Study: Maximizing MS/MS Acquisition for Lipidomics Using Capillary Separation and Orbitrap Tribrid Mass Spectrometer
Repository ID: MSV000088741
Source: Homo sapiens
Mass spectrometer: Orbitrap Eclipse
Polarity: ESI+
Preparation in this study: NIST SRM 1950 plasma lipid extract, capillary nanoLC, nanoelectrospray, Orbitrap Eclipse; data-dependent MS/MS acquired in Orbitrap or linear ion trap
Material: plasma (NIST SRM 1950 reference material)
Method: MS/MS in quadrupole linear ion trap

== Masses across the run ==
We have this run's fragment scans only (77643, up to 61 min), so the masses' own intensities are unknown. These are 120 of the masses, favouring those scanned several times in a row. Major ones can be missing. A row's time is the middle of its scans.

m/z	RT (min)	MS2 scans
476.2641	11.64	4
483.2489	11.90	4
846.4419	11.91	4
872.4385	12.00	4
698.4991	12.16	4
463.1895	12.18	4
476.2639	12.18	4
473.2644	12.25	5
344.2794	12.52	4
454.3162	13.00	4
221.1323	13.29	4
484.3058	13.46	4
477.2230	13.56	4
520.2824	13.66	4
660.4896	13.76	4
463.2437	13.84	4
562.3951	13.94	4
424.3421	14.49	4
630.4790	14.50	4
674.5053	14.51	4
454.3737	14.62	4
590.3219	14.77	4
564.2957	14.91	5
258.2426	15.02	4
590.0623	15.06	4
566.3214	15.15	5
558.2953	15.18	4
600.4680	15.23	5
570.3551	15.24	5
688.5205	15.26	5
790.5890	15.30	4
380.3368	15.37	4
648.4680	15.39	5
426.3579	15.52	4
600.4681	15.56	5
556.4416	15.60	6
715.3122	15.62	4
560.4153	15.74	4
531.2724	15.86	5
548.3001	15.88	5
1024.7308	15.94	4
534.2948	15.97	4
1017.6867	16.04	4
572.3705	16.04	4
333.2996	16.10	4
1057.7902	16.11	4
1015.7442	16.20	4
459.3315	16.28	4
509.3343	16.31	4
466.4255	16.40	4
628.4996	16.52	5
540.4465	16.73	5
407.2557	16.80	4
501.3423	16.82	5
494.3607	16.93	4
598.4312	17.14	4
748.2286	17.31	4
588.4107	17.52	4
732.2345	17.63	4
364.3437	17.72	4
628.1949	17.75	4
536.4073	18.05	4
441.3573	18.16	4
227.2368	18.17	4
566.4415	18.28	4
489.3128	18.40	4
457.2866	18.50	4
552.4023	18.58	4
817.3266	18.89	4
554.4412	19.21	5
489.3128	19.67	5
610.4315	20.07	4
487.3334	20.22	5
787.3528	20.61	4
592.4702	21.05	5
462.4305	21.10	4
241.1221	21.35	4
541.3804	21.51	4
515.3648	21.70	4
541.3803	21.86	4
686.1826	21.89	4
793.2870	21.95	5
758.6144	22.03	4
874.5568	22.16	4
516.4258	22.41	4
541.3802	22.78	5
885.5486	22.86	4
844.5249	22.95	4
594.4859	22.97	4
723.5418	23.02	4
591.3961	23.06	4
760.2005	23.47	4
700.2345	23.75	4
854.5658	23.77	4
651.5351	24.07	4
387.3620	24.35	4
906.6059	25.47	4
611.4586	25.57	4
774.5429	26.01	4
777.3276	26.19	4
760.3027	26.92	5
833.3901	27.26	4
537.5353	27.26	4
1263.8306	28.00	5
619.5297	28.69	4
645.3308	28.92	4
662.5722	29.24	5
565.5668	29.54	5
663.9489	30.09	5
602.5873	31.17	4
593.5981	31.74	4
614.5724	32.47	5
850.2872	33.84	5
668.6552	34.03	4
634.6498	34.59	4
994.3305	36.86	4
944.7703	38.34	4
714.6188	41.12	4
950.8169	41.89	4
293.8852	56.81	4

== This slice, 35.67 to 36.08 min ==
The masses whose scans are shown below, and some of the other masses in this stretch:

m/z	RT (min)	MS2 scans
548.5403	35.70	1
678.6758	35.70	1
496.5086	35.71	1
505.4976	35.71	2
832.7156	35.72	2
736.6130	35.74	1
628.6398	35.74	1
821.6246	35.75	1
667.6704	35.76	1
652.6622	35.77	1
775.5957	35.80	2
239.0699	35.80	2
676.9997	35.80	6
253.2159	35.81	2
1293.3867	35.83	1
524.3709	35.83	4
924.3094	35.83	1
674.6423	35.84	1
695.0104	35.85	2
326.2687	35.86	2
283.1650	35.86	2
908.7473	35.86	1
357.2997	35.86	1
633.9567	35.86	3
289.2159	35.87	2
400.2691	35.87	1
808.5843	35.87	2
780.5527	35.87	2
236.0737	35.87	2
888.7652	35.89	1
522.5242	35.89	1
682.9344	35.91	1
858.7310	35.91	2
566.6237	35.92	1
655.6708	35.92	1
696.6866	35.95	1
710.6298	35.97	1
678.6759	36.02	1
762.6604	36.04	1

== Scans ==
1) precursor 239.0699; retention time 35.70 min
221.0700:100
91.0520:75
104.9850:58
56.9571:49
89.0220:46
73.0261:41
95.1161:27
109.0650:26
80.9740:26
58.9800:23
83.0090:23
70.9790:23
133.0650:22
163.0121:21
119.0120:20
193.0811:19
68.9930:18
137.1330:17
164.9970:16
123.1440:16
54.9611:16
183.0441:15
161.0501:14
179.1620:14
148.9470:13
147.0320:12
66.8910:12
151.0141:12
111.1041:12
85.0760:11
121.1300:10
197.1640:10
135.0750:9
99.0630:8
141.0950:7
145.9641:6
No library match. No formula scored well.

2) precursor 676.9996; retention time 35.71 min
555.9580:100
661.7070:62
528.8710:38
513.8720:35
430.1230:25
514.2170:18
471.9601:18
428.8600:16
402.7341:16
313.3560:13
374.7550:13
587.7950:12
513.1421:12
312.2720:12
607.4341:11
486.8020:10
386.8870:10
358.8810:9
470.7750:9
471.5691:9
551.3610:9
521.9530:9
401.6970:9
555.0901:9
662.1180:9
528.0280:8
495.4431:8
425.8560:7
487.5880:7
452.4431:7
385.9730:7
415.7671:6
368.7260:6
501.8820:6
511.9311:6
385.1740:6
Reads as inorganic or metal-containing ion.

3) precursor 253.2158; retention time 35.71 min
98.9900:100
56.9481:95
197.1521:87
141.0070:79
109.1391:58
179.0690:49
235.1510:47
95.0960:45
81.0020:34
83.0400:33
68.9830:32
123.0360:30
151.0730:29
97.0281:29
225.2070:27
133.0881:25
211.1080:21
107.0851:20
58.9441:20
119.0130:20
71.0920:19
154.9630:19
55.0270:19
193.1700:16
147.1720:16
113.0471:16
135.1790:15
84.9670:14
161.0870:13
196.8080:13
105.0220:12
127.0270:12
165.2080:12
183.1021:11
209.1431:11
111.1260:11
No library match. No formula scored well. Neutral losses: C4H8 to 197.1521.

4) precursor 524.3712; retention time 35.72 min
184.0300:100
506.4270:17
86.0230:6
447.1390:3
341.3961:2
Tentative composition C26H55NO7P+.

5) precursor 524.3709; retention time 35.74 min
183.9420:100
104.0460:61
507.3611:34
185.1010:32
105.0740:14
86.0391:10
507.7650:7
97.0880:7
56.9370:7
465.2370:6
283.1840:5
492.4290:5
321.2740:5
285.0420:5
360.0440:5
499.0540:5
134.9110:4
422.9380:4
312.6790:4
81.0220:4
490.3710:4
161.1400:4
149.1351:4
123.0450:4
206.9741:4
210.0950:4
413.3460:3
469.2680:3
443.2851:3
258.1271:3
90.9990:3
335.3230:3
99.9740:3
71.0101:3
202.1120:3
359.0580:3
Tentative composition C26H55NO7P+. A better scan would help confirm this. Much of the strong signal is not assigned to this ion.

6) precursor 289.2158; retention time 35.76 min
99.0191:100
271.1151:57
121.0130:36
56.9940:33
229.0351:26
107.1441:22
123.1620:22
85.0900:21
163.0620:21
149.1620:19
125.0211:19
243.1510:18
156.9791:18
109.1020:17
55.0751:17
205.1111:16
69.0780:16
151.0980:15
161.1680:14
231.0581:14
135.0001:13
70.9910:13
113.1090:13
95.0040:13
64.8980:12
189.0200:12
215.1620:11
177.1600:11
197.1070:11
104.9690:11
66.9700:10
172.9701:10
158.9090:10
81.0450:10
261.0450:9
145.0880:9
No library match. No formula scored well.

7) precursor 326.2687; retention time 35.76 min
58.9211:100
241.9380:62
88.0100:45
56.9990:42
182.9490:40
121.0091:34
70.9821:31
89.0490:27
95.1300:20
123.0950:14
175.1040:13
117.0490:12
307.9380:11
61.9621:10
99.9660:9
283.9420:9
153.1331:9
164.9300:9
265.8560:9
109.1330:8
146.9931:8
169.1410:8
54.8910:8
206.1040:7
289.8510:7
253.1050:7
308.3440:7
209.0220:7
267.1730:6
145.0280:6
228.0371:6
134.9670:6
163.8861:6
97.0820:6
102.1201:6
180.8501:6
Tentative composition C19H36NO3+. A better scan would help confirm this. Much of the strong signal is not assigned to this ion.

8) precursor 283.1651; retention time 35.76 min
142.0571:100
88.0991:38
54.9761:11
Tentative composition C14H23N2O4+. A better scan would help confirm this. Much of the strong signal is not assigned to this ion.

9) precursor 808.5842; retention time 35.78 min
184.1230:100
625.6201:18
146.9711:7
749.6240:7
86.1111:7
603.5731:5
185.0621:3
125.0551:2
Tentative composition C46H83NO8P+.

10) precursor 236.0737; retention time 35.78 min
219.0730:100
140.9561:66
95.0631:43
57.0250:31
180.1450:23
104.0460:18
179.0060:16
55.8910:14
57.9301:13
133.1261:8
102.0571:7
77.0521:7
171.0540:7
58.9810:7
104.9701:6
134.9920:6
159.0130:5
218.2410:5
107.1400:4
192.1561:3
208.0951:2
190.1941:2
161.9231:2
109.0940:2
Tentative composition C12H14NO2S+. A better scan would help confirm this. Much of the strong signal is not assigned to this ion.

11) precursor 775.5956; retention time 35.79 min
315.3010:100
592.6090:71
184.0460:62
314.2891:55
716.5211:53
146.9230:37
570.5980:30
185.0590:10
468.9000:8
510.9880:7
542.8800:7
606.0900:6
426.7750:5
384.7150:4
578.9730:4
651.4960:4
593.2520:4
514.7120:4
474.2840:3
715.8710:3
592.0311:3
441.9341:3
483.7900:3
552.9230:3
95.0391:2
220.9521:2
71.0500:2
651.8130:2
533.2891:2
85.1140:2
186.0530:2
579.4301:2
Tentative composition C42H84N2O8P+.

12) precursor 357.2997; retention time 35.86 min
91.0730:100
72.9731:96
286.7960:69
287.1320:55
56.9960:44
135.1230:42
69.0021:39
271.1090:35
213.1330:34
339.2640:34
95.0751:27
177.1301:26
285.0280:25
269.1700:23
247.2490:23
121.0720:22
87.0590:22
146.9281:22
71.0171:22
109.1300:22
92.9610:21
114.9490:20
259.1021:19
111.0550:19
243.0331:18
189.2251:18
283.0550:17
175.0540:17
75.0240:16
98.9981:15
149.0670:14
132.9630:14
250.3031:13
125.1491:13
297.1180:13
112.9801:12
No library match. No formula scored well.

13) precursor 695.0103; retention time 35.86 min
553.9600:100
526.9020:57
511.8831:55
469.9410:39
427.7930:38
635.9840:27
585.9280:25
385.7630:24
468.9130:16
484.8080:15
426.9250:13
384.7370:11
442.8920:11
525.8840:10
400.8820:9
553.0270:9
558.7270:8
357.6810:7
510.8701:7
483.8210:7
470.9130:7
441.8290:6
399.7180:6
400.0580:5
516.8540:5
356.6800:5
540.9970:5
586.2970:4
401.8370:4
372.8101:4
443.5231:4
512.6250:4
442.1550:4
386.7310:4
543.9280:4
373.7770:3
Reads as inorganic or metal-containing ion.

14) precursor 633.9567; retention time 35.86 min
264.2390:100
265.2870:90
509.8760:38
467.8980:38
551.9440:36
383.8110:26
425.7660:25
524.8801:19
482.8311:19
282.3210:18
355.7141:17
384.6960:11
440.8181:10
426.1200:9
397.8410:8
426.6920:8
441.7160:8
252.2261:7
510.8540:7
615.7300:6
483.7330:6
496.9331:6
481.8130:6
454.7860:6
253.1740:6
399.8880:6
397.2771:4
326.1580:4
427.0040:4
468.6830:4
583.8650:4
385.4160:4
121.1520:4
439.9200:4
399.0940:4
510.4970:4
Reads as inorganic or metal-containing ion.

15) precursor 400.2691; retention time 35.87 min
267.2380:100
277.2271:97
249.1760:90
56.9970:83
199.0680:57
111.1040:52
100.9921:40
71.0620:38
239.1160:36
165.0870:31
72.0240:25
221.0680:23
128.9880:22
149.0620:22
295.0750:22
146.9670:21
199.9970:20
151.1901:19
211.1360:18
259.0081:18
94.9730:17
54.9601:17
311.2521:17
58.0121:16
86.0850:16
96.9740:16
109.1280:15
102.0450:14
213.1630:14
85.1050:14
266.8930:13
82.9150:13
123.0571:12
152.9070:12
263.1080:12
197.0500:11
Tentative composition C21H38NO6+. Much of the strong signal is not assigned to this ion.

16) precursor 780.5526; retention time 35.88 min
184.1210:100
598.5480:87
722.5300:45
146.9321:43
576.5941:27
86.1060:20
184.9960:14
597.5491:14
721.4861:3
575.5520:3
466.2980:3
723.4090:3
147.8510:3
Tentative composition C44H79NO8P+. A better scan would help confirm this. Much of the strong signal is not assigned to this ion.

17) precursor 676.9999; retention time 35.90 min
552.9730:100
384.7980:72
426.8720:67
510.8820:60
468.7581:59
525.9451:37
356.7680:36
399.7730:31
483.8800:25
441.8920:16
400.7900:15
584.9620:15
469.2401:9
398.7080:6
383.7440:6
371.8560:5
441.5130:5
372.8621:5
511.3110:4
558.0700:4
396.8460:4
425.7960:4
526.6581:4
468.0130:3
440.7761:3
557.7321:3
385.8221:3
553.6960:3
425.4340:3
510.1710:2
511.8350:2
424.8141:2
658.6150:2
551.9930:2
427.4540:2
Reads as inorganic or metal-containing ion.

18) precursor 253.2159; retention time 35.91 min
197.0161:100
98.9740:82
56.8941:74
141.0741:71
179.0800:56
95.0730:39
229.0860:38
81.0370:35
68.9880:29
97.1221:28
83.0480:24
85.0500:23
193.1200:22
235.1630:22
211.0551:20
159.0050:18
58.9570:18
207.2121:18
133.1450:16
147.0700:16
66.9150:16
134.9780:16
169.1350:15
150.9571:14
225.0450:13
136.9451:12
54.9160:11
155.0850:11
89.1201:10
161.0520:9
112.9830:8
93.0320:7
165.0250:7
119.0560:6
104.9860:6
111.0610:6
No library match. No formula scored well.

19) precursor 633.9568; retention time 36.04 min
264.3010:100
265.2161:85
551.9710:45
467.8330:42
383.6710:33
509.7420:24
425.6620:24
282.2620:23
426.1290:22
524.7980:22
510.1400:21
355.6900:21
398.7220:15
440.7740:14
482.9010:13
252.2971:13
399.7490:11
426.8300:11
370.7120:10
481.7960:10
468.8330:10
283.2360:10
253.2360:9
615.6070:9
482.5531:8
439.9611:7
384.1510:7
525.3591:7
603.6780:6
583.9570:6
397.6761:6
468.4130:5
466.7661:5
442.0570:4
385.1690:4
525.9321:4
Reads as inorganic or metal-containing ion.

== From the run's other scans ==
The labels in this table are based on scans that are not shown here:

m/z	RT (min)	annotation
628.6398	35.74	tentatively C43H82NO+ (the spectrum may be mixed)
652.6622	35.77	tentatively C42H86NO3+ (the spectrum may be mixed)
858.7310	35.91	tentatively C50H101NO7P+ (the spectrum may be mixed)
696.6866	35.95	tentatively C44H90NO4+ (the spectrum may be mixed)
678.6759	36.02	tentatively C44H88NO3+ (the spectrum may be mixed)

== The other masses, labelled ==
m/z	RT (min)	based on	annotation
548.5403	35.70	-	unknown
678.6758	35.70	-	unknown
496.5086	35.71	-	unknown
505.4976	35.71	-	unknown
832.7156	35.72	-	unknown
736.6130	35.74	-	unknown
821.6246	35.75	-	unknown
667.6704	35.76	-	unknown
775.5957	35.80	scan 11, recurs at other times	tentatively C42H84N2O8P+ (perhaps background, or a peak's tail)
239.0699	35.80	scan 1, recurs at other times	unknown (perhaps background, or a peak's tail)
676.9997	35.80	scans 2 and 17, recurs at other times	probably an inorganic or metal-containing ion (perhaps background, or a peak's tail)
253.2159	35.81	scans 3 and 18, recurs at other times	unknown (perhaps background, or a peak's tail)
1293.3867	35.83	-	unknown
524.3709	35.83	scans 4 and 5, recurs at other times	tentatively C26H55NO7P+ (perhaps background, or a peak's tail)
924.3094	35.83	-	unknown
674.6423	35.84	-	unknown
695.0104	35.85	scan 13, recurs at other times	probably an inorganic or metal-containing ion (perhaps background, or a peak's tail)
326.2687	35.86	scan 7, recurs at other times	tentatively C19H36NO3+ (the spectrum may be mixed) (perhaps background, or a peak's tail)
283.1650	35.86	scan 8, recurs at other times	tentatively C14H23N2O4+ (the spectrum may be mixed) (perhaps background, or a peak's tail)
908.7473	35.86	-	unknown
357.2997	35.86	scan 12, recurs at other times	unknown (perhaps background, or a peak's tail)
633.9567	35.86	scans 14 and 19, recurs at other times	probably an inorganic or metal-containing ion (perhaps background, or a peak's tail)
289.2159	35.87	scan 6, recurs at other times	unknown (perhaps background, or a peak's tail)
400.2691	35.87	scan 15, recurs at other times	tentatively C21H38NO6+ (the spectrum may be mixed) (perhaps background, or a peak's tail)
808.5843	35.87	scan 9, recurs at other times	tentatively C46H83NO8P+ (perhaps background, or a peak's tail)
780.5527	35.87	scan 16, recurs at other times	tentatively C44H79NO8P+ (the spectrum may be mixed) (perhaps background, or a peak's tail)
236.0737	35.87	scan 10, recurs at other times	tentatively C12H14NO2S+ (the spectrum may be mixed) (perhaps background, or a peak's tail)
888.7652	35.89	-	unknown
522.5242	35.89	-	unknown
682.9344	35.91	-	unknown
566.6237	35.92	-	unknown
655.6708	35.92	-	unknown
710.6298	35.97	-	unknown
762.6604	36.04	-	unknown